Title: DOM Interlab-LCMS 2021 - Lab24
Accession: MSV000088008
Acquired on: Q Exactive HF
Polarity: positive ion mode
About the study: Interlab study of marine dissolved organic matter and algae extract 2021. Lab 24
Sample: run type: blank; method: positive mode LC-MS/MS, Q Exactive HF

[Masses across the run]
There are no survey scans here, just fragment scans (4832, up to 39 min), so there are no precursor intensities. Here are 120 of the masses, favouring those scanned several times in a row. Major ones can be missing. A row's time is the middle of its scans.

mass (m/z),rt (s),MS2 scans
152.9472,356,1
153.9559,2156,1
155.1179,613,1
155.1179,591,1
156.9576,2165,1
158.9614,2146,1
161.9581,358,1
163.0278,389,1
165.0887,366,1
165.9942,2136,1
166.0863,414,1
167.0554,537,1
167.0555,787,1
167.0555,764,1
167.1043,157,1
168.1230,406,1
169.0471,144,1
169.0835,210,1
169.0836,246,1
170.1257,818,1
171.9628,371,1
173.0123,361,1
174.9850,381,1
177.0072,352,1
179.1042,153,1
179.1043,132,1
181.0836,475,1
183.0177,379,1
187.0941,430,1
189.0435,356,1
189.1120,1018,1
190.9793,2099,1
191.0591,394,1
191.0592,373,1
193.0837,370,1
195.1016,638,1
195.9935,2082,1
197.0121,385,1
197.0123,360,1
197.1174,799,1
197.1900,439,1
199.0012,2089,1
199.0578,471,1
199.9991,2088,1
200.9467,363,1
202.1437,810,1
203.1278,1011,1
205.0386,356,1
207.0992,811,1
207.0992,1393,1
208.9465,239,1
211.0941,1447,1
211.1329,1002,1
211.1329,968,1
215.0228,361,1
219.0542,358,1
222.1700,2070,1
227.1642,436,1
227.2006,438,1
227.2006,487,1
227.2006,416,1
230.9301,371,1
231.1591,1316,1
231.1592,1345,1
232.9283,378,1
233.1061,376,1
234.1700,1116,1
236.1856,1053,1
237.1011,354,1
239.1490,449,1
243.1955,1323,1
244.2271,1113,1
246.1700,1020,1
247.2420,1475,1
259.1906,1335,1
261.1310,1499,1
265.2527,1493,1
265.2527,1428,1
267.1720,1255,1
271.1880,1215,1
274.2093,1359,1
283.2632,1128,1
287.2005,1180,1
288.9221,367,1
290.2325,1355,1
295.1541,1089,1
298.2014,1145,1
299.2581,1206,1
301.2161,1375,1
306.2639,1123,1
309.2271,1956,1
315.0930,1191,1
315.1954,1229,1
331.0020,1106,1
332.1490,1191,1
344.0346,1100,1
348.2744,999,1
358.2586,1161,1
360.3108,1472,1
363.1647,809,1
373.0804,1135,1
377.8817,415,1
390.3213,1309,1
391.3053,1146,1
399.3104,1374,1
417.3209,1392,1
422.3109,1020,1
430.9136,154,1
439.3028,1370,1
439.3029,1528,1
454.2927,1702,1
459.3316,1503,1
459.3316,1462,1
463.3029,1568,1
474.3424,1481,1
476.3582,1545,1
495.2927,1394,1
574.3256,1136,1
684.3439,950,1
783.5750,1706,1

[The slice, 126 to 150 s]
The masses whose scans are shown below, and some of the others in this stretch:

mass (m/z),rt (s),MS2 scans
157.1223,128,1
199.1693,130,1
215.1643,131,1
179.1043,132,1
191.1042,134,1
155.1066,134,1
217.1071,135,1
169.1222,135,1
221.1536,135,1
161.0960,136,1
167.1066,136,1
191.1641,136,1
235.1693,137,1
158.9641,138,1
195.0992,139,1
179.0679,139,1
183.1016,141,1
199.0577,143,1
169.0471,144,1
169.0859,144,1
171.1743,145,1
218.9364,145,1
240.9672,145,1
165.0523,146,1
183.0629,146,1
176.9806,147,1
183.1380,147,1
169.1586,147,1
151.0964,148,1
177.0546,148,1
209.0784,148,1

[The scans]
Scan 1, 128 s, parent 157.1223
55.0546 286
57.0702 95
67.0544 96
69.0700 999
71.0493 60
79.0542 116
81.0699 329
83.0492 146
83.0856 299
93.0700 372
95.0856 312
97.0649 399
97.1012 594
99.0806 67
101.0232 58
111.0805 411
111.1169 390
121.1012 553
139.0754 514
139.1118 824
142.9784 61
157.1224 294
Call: C9H17O2+; most likely C9H16O2 as [M+H]+. No structure assigned. Confidence 0.93. Likely class: Lactones.
Structure candidates for C9H16O2 [M+H]+, most likely first: Delta-nonalactone, CCCCC1CCCC(=O)O1 10% | Allyl hexanoate, C=CCOC(=O)CCCCC 8% | Hept-trans-2-en-1-yl acetate, CCCCC=CCOC(C)=O 6% | 8-ethyloxocan-2-one, CCC1CCCCCC(=O)O1 6% | -Nonanolactone, CCCCCC1CCC(=O)O1 5% | something else 65%
Peaks: m/z 55.0546 C4H7+ | m/z 57.0702 C4H9+ | m/z 67.0544 C5H7+ (loss of C4H10O2) | m/z 69.0700 C5H9+ (loss of C4H8O2) | m/z 71.0493 C4H7O+ (loss of C5H10O) | m/z 79.0542 C6H7+ | m/z 81.0699 C6H9+ (loss of C3H8O2) | m/z 83.0492 C5H7O+ (loss of C4H10O) | m/z 83.0856 C6H11+ (loss of C3H6O2) | m/z 93.0700 C7H9+ | m/z 95.0856 C7H11+ (loss of C2H6O2) | m/z 97.0649 C6H9O+ (loss of C3H8O) | m/z 97.1012 C7H13+ (loss of C2H4O2) | m/z 99.0806 C6H11O+ (loss of C3H6O) | m/z 111.0805 C7H11O+ (loss of C2H6O) | m/z 111.1169 C8H15+ (loss of CH2O2) | m/z 121.1012 C9H13+ (loss of 2 H2O) | m/z 139.1118 C9H15O+ (loss of H2O) | m/z 157.1224 C9H17O2+ precursor

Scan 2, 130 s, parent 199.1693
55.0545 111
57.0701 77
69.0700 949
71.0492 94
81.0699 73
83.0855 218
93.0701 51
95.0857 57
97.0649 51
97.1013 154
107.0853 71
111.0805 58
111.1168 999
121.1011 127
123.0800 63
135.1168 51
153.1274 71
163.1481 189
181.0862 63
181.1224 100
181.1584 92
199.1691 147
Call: C12H23O2+; most likely C12H22O2 as [M+H]+. No structure assigned. Confidence 0.84.
Peaks: m/z 55.0545 C4H7+ | m/z 57.0701 C4H9+ | m/z 69.0700 C5H9+ | m/z 71.0492 C4H7O+ | m/z 81.0699 C6H9+ | m/z 83.0855 C6H11+ | m/z 93.0701 C7H9+ | m/z 95.0857 C7H11+ | m/z 97.0649 C6H9O+ | m/z 97.1013 C7H13+ | m/z 107.0853 C8H11+ | m/z 111.0805 C7H11O+ (loss of C5H12O) | m/z 111.1168 C8H15+ (loss of C4H8O2) | m/z 121.1011 C9H13+ | m/z 135.1168 C10H15+ | m/z 153.1274 C10H17O+ (loss of C2H6O) | m/z 163.1481 C12H19+ (loss of 2 H2O) | m/z 181.1584 C12H21O+ (loss of H2O) | m/z 199.1691 C12H23O2+ precursor

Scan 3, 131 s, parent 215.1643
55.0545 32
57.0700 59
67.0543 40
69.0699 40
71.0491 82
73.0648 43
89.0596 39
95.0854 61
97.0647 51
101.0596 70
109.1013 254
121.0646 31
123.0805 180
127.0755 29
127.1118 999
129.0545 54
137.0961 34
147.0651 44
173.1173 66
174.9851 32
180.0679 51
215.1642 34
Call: C12H23O3+; most likely C12H22O3 as [M+H]+. No structure assigned. Confidence 0.93.
Peaks: m/z 57.0700 C4H9+ | m/z 67.0543 C5H7+ | m/z 71.0491 C4H7O+ | m/z 73.0648 C4H9O+ | m/z 95.0854 C7H11+ | m/z 97.0647 C6H9O+ | m/z 101.0596 C5H9O2+ | m/z 109.1013 C8H13+ | m/z 127.1118 C8H15O+ (loss of C4H8O2) | m/z 129.0545 C6H9O3+ (loss of C6H14) | m/z 173.1173 C9H17O3+ (loss of C3H6) | m/z 215.1642 C12H23O3+ precursor

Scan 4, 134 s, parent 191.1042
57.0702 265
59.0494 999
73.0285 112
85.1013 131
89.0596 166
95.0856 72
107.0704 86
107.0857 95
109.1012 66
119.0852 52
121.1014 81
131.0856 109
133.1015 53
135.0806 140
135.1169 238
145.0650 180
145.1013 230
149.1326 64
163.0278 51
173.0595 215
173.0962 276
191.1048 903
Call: Composition C10H16NaO2+; not identified further. Confidence 0.93.
Peaks: m/z 57.0702 C4H9+ | m/z 59.0494 C3H7O+ | m/z 73.0285 C3H5O2+ | m/z 85.1013 C6H13+ | m/z 95.0856 C7H11+ (loss of C3H5NaO2) | m/z 107.0857 C8H11+ (loss of C2H5NaO2) | m/z 109.1012 C8H13+ (loss of C2H3NaO2) | m/z 119.0852 C9H11+ | m/z 121.1014 C9H13+ (loss of CH3NaO2) | m/z 131.0856 C10H11+ | m/z 133.1015 C10H13+ | m/z 135.0806 C9H11O+ | m/z 191.1048 C10H16NaO2+ precursor

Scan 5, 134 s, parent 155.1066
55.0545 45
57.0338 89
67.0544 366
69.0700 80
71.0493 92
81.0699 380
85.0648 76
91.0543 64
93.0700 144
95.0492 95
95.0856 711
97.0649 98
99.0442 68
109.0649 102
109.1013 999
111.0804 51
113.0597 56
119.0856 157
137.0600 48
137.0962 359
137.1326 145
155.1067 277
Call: C9H15O2+; most likely C9H14O2 as [M+H]+. No structure assigned. Confidence 0.82.
Structure candidates for C9H14O2 [M+H]+, most likely first: 5-pent-1-enyloxolan-2-one, CCCC=CC1CCC(=O)O1 18% | something else 82%
Peaks: m/z 55.0545 C4H7+ | m/z 57.0338 C3H5O+ (loss of C6H10O) | m/z 67.0544 C5H7+ (loss of C4H8O2) | m/z 69.0700 C5H9+ (loss of C4H6O2) | m/z 71.0493 C4H7O+ (loss of C5H8O) | m/z 81.0699 C6H9+ (loss of C3H6O2) | m/z 85.0648 C5H9O+ (loss of C4H6O) | m/z 91.0543 C7H7+ | m/z 93.0700 C7H9+ (loss of C2H6O2) | m/z 95.0492 C6H7O+ (loss of C3H8O) | m/z 95.0856 C7H11+ (loss of C2H4O2) | m/z 97.0649 C6H9O+ (loss of C3H6O) | m/z 99.0442 C5H7O2+ (loss of C4H8) | m/z 109.0649 C7H9O+ (loss of C2H6O) | m/z 109.1013 C8H13+ (loss of CH2O2) | m/z 111.0804 C7H11O+ (loss of C2H4O) | m/z 113.0597 C6H9O2+ (loss of C3H6) | m/z 119.0856 C9H11+ (loss of 2 H2O) | m/z 137.0962 C9H13O+ (loss of H2O) | m/z 155.1067 C9H15O2+ precursor

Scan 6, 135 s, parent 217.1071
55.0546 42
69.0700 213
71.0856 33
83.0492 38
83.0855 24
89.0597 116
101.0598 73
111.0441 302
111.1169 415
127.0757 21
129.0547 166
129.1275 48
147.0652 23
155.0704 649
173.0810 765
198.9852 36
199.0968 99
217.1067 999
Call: Best ion formula, uncertain: C10H17O5+. Confidence 0.82.
Peaks: m/z 55.0546 C4H7+ | m/z 69.0700 C5H9+ | m/z 71.0856 C5H11+ | m/z 83.0492 C5H7O+ | m/z 89.0597 C4H9O2+ | m/z 101.0598 C5H9O2+ | m/z 111.0441 C6H7O2+ | m/z 111.1169 C8H15+ | m/z 129.0547 C6H9O3+ (loss of C4H8O2) | m/z 129.1275 C8H17O+ (loss of C2O4) | m/z 155.0704 C8H11O3+ (loss of C2H6O2) | m/z 173.0810 C8H13O4+ (loss of C2H4O) | m/z 199.0968 C10H15O4+ (loss of H2O) | m/z 217.1067 C10H17O5+ precursor

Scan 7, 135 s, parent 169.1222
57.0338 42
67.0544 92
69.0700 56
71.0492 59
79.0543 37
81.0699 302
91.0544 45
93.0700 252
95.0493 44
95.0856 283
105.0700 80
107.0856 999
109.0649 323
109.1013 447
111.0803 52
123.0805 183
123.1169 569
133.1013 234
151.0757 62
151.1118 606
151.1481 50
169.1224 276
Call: Composition C10H17O2+; not identified further. Confidence 1.00.
Peaks: m/z 57.0338 C3H5O+ | m/z 67.0544 C5H7+ | m/z 69.0700 C5H9+ | m/z 71.0492 C4H7O+ (loss of C6H10O) | m/z 81.0699 C6H9+ (loss of C4H8O2) | m/z 91.0544 C7H7+ | m/z 93.0700 C7H9+ (loss of C3H8O2) | m/z 95.0493 C6H7O+ (loss of C4H10O) | m/z 95.0856 C7H11+ (loss of C3H6O2) | m/z 105.0700 C8H9+ | m/z 107.0856 C8H11+ (loss of C2H6O2) | m/z 109.0649 C7H9O+ (loss of C3H8O) | m/z 109.1013 C8H13+ (loss of C2H4O2) | m/z 111.0803 C7H11O+ (loss of C3H6O) | m/z 123.0805 C8H11O+ (loss of C2H6O) | m/z 123.1169 C9H15+ (loss of CH2O2) | m/z 133.1013 C10H13+ (loss of 2 H2O) | m/z 151.1118 C10H15O+ (loss of H2O) | m/z 169.1224 C10H17O2+ precursor

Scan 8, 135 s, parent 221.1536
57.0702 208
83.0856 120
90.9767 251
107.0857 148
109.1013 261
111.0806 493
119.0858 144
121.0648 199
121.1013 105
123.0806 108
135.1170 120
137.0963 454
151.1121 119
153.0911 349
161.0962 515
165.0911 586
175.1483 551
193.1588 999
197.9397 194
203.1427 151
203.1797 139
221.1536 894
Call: Composition C14H21O2+; not identified further. Confidence 1.00.
Peaks: m/z 57.0702 C4H9+ | m/z 83.0856 C6H11+ | m/z 107.0857 C8H11+ | m/z 109.1013 C8H13+ | m/z 111.0806 C7H11O+ | m/z 119.0858 C9H11+ | m/z 121.0648 C8H9O+ | m/z 121.1013 C9H13+ | m/z 123.0806 C8H11O+ (loss of C6H10O) | m/z 135.1170 C10H15+ (loss of C4H6O2) | m/z 137.0963 C9H13O+ (loss of C5H8O) | m/z 151.1121 C10H15O+ (loss of C4H6O) | m/z 153.0911 C9H13O2+ (loss of C5H8) | m/z 161.0962 C11H13O+ (loss of C3H8O) | m/z 165.0911 C10H13O2+ (loss of C4H8) | m/z 175.1483 C13H19+ (loss of CH2O2) | m/z 193.1588 C13H21O+ (loss of CO) | m/z 203.1427 C14H19O+ (loss of H2O) | m/z 221.1536 C14H21O2+ precursor

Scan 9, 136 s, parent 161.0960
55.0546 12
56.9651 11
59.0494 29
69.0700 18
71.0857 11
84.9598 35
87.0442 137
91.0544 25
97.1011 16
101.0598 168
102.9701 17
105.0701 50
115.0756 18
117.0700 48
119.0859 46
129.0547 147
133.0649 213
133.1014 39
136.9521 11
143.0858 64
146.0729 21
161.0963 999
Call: Composition C11H13O+; not identified further. Confidence 0.94.
Peaks: m/z 55.0546 C4H7+ | m/z 59.0494 C3H7O+ | m/z 69.0700 C5H9+ (loss of C6H4O) | m/z 91.0544 C7H7+ (loss of C4H6O) | m/z 105.0701 C8H9+ (loss of C3H4O) | m/z 117.0700 C9H9+ (loss of C2H4O) | m/z 119.0859 C9H11+ (loss of C2H2O) | m/z 133.0649 C9H9O+ (loss of C2H4) | m/z 133.1014 C10H13+ (loss of CO) | m/z 143.0858 C11H11+ (loss of H2O) | m/z 161.0963 C11H13O+ precursor

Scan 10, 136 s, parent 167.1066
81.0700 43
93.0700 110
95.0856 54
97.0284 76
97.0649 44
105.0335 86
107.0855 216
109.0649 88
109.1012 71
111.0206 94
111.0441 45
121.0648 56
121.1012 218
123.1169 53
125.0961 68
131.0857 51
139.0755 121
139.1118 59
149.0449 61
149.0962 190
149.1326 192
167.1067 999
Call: Composition C10H15O2+; not identified further. Possibly formed in the source. Confidence 1.00.
Peaks: m/z 81.0700 C6H9+ (loss of C4H6O2) | m/z 93.0700 C7H9+ (loss of C3H6O2) | m/z 95.0856 C7H11+ (loss of C3H4O2) | m/z 97.0284 C5H5O2+ (loss of C5H10) | m/z 97.0649 C6H9O+ (loss of C4H6O) | m/z 105.0335 C7H5O+ | m/z 107.0855 C8H11+ (loss of C2H4O2) | m/z 109.0649 C7H9O+ (loss of C3H6O) | m/z 109.1012 C8H13+ (loss of C2H2O2) | m/z 111.0441 C6H7O2+ (loss of C4H8) | m/z 121.0648 C8H9O+ (loss of C2H6O) | m/z 121.1012 C9H13+ (loss of CH2O2) | m/z 123.1169 C9H15+ (loss of CO2) | m/z 125.0961 C8H13O+ (loss of C2H2O) | m/z 131.0857 C10H11+ (loss of 2 H2O) | m/z 139.0755 C8H11O2+ (loss of C2H4) | m/z 139.1118 C9H15O+ (loss of CO) | m/z 149.0962 C10H13O+ (loss of H2O) | m/z 167.1067 C10H15O2+ precursor

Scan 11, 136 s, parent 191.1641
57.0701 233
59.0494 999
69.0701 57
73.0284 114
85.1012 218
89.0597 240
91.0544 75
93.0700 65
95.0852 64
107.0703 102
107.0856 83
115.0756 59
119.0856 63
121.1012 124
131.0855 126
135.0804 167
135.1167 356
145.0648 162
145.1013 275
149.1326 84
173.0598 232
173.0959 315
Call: C10H23O3+; most likely C10H22O3 as [M+H]+. No structure assigned. Confidence 0.95.
Peaks: m/z 57.0701 C4H9+ | m/z 59.0494 C3H7O+ | m/z 69.0701 C5H9+ | m/z 73.0284 C3H5O2+ | m/z 85.1012 C6H13+ | m/z 89.0597 C4H9O2+ | m/z 93.0700 C7H9+ | m/z 95.0852 C7H11+ | m/z 107.0703 C4H11O3+ (loss of C6H12) | m/z 107.0856 C8H11+ | m/z 121.1012 C9H13+

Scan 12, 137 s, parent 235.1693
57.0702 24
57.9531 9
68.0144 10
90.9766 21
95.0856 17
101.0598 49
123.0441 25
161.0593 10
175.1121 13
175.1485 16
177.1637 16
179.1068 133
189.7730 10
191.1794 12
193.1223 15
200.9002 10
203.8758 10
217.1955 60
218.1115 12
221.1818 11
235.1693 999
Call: C15H23O2+; most likely C15H22O2 as [M+H]+. No structure assigned. Confidence 0.96.
Structure candidates for C15H22O2 [M+H]+, most likely first: 3,5-Ditert-butyl-4-hydroxybenzaldehyde, CC(C)(C)c1cc(C=O)cc(C(C)(C)C)c1O 36% | 3,5-Di-tert-butylsalicylaldehyde, CC(C)(C)c1cc(C=O)c(O)c(C(C)(C)C)c1 7% | something else 57%
Peaks: m/z 57.0702 C4H9+ | m/z 95.0856 C7H11+ | m/z 101.0598 C5H9O2+ | m/z 123.0441 C7H7O2+ | m/z 175.1121 C12H15O+ (loss of C3H8O) | m/z 175.1485 C13H19+ (loss of C2H4O2) | m/z 177.1637 C13H21+ (loss of C2H2O2) | m/z 179.1068 C11H15O2+ (loss of C4H8) | m/z 191.1794 C14H23+ (loss of CO2) | m/z 193.1223 C12H17O2+ (loss of C3H6) | m/z 235.1693 C15H23O2+ precursor

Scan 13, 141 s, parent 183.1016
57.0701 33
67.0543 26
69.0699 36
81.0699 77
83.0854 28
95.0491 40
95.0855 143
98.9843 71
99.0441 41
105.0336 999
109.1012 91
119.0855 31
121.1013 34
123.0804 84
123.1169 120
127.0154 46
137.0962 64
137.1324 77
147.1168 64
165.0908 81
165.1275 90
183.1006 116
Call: C10H15O3+; most likely C10H14O3 as [M+H]+. No structure assigned. Confidence 0.82.
Peaks: m/z 81.0699 C6H9+ | m/z 95.0491 C6H7O+ (loss of C4H8O2) | m/z 95.0855 C7H11+ (loss of C3H4O3) | m/z 99.0441 C5H7O2+ (loss of C5H8O) | m/z 105.0336 C7H5O+ | m/z 109.1012 C8H13+ (loss of C2H2O3) | m/z 123.0804 C8H11O+ (loss of C2H4O2) | m/z 137.0962 C9H13O+ (loss of CH2O2) | m/z 165.0908 C10H13O2+ (loss of H2O) | m/z 183.1006 C10H15O3+ precursor

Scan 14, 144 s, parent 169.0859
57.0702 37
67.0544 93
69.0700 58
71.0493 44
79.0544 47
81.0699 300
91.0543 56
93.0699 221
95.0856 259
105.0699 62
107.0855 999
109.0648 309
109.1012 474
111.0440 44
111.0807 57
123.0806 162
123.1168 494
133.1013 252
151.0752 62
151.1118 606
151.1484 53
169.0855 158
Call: C9H13O3+; most likely C9H12O3 as [M+H]+. No structure assigned. Confidence 0.92.
Peaks: m/z 67.0544 C5H7+ | m/z 69.0700 C5H9+ | m/z 71.0493 C4H7O+ (loss of C5H6O2) | m/z 79.0544 C6H7+ (loss of C3H6O3) | m/z 81.0699 C6H9+ (loss of C3H4O3) | m/z 91.0543 C7H7+ (loss of C2H6O3) | m/z 93.0699 C7H9+ (loss of C2H4O3) | m/z 95.0856 C7H11+ (loss of C2H2O3) | m/z 105.0699 C8H9+ (loss of CH2O2 + H2O) | m/z 107.0855 C8H11+ (loss of CH2O3) | m/z 109.0648 C7H9O+ (loss of C2H4O2) | m/z 111.0440 C6H7O2+ (loss of C3H6O) | m/z 111.0807 C7H11O+ (loss of C2H2O2) | m/z 123.0806 C8H11O+ (loss of CH2O2) | m/z 151.0752 C9H11O2+ (loss of H2O) | m/z 169.0855 C9H13O3+ precursor

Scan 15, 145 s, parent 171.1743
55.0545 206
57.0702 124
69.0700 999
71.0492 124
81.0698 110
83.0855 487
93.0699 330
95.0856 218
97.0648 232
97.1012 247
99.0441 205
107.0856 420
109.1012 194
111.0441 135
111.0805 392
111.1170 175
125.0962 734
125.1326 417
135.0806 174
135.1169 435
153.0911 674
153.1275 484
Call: C11H23O+; most likely C11H22O as [M+H]+. No structure assigned.

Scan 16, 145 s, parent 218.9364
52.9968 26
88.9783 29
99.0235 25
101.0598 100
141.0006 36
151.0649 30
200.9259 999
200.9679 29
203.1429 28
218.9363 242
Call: Mass differences fit H2O to 200.9259.

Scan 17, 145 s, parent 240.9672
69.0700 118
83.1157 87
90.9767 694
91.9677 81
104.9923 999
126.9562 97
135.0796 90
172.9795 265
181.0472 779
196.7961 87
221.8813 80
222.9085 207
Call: Reads as salt cluster ion (C4H5O6Na4+). Confidence 0.97.

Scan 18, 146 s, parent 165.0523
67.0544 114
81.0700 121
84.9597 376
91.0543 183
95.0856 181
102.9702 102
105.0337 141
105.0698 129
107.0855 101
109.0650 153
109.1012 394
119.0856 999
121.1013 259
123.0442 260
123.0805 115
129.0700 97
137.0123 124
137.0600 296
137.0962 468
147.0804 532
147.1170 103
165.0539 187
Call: Best ion formula, uncertain: C7H10NaO3+. Another ion of the same compound would help confirm this. Some main peaks are unassigned, so the spectrum may be mixed.

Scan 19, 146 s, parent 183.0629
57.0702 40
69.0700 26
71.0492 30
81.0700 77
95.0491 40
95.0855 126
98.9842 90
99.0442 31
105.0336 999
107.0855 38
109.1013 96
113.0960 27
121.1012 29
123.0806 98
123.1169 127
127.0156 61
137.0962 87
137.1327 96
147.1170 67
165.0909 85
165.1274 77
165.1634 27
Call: Best ion formula, uncertain: C7H12NaO4+. Confidence 0.73.
Structure candidates for C7H12O4 [M+Na]+, most likely first: 3,3-Dimethylglutaric acid, CC(C)(CC(=O)O)CC(=O)O 8% | 2,2-dimethylglutaric acid, CC(C)(CCC(=O)O)C(=O)O 6% | something else 86%
Peaks: m/z 81.0700 C6H9+ | m/z 95.0491 C6H7O+ | m/z 105.0336 C7H5O+

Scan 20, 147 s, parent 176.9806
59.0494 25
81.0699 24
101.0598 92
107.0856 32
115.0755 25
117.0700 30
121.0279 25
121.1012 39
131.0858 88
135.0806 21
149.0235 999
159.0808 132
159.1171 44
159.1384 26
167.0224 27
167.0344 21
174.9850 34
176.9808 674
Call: Unassigned.

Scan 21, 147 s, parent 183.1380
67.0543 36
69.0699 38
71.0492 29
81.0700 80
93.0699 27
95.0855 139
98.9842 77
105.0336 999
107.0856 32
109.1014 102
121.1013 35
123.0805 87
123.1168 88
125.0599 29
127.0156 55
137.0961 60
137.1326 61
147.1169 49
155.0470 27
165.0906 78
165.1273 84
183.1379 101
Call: C11H19O2+; most likely C11H18O2 as [M+H]+. No structure assigned. Some main peaks are unassigned, so the spectrum may be mixed.

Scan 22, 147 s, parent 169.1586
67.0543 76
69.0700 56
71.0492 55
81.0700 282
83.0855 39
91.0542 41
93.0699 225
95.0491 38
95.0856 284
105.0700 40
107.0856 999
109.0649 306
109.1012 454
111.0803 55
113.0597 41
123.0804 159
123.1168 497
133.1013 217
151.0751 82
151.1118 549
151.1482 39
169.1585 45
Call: C11H21O+; most likely C11H20O as [M+H]+. No structure assigned. Confidence 0.90.
Peaks: m/z 67.0543 C5H7+ | m/z 69.0700 C5H9+ | m/z 71.0492 C4H7O+ (loss of C7H14) | m/z 81.0700 C6H9+ (loss of C5H12O) | m/z 95.0856 C7H11+ (loss of C4H10O) | m/z 107.0856 C8H11+ | m/z 109.1012 C8H13+ (loss of C3H8O) | m/z 111.0803 C7H11O+ (loss of C4H10) | m/z 123.1168 C9H15+ (loss of C2H6O) | m/z 169.1585 C11H21O+ precursor

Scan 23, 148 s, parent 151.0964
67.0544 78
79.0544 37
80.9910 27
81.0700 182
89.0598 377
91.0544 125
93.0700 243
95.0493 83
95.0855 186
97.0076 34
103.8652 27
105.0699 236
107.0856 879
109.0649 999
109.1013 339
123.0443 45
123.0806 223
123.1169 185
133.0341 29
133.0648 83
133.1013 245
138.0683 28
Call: C6H15O4+; most likely C6H14O4 as [M+H]+. No structure assigned. Some main peaks are unassigned, so the spectrum may be mixed.

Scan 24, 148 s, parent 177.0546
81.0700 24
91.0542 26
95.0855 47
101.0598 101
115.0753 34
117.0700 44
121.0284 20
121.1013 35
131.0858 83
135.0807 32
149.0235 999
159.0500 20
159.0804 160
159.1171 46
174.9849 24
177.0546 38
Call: [M+H-H2O]+ of C10H10O4; a weak lead is Monoethyl phthalate, CCOC(=O)c1ccccc1C(=O)O or something close to it. Confidence 0.59.
Structure candidates for C10H10O4 [M+H-H2O]+, most likely first: Monoethyl phthalate, CCOC(=O)c1ccccc1C(=O)O 27% | something else 73%
Peaks: m/z 149.0235 C8H5O3+ (loss of C2H4) | m/z 177.0546 C10H9O3+ precursor

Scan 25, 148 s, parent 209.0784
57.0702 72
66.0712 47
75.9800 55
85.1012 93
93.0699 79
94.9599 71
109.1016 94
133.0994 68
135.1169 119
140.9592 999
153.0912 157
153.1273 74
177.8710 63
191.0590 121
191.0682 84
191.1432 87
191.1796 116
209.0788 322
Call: Fragments with one fitting formula: 153.0912 C9H13O2+, 109.1016 C8H13+, 93.0699 C7H9+, 85.1012 C6H13+, 57.0702 C4H9+.

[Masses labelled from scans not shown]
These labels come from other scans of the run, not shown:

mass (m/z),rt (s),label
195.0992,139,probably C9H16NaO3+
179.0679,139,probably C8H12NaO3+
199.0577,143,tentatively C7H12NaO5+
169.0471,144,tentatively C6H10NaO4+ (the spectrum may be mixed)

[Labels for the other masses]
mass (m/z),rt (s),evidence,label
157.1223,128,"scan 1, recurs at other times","probably C9H16O2 [M+H]+ (perhaps background, or a peak's tail)"
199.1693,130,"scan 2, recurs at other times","probably C12H22O2 [M+H]+ (perhaps background, or a peak's tail)"
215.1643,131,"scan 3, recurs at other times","probably C12H22O3 [M+H]+ (perhaps background, or a peak's tail)"
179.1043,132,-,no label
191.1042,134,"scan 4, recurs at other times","C10H16NaO2+ (perhaps background, or a peak's tail)"
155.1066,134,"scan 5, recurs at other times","probably C9H14O2 [M+H]+ (perhaps background, or a peak's tail)"
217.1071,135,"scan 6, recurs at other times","tentatively C10H17O5+ (perhaps background, or a peak's tail)"
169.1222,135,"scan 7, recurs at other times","C10H17O2+ (perhaps background, or a peak's tail)"
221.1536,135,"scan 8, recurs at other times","C14H21O2+ (perhaps background, or a peak's tail)"
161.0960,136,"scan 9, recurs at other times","C11H13O+ (perhaps background, or a peak's tail)"
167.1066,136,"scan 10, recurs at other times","C10H15O2+ (perhaps background, or a peak's tail)"
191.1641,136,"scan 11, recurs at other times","probably C10H22O3 [M+H]+ (perhaps background, or a peak's tail)"
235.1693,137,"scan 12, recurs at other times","probably C15H22O2 [M+H]+ (perhaps background, or a peak's tail)"
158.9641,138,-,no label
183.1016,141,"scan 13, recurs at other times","probably C10H14O3 [M+H]+ (perhaps background, or a peak's tail)"
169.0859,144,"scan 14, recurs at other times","probably C9H12O3 [M+H]+ (perhaps background, or a peak's tail)"
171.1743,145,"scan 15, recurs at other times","probably C11H22O [M+H]+ (perhaps background, or a peak's tail)"
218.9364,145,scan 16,no label
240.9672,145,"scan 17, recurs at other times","probably a salt cluster ion (perhaps background, or a peak's tail)"
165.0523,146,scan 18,tentatively C7H10NaO3+ (the spectrum may be mixed)
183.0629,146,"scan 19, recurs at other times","tentatively C7H12NaO4+ (perhaps background, or a peak's tail)"
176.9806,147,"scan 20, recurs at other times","no label (perhaps background, or a peak's tail)"
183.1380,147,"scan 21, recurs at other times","probably C11H18O2 [M+H]+ (the spectrum may be mixed) (perhaps background, or a peak's tail)"
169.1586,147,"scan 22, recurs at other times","probably C11H20O [M+H]+ (perhaps background, or a peak's tail)"
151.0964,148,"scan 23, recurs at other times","probably C6H14O4 [M+H]+ (the spectrum may be mixed) (perhaps background, or a peak's tail)"
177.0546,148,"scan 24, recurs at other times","tentatively Monoethyl phthalate or an isomer, C10H10O4 [M+H-H2O]+, usually a lab contaminant (perhaps background, or a peak's tail)"
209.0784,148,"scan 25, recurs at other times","no label (perhaps background, or a peak's tail)"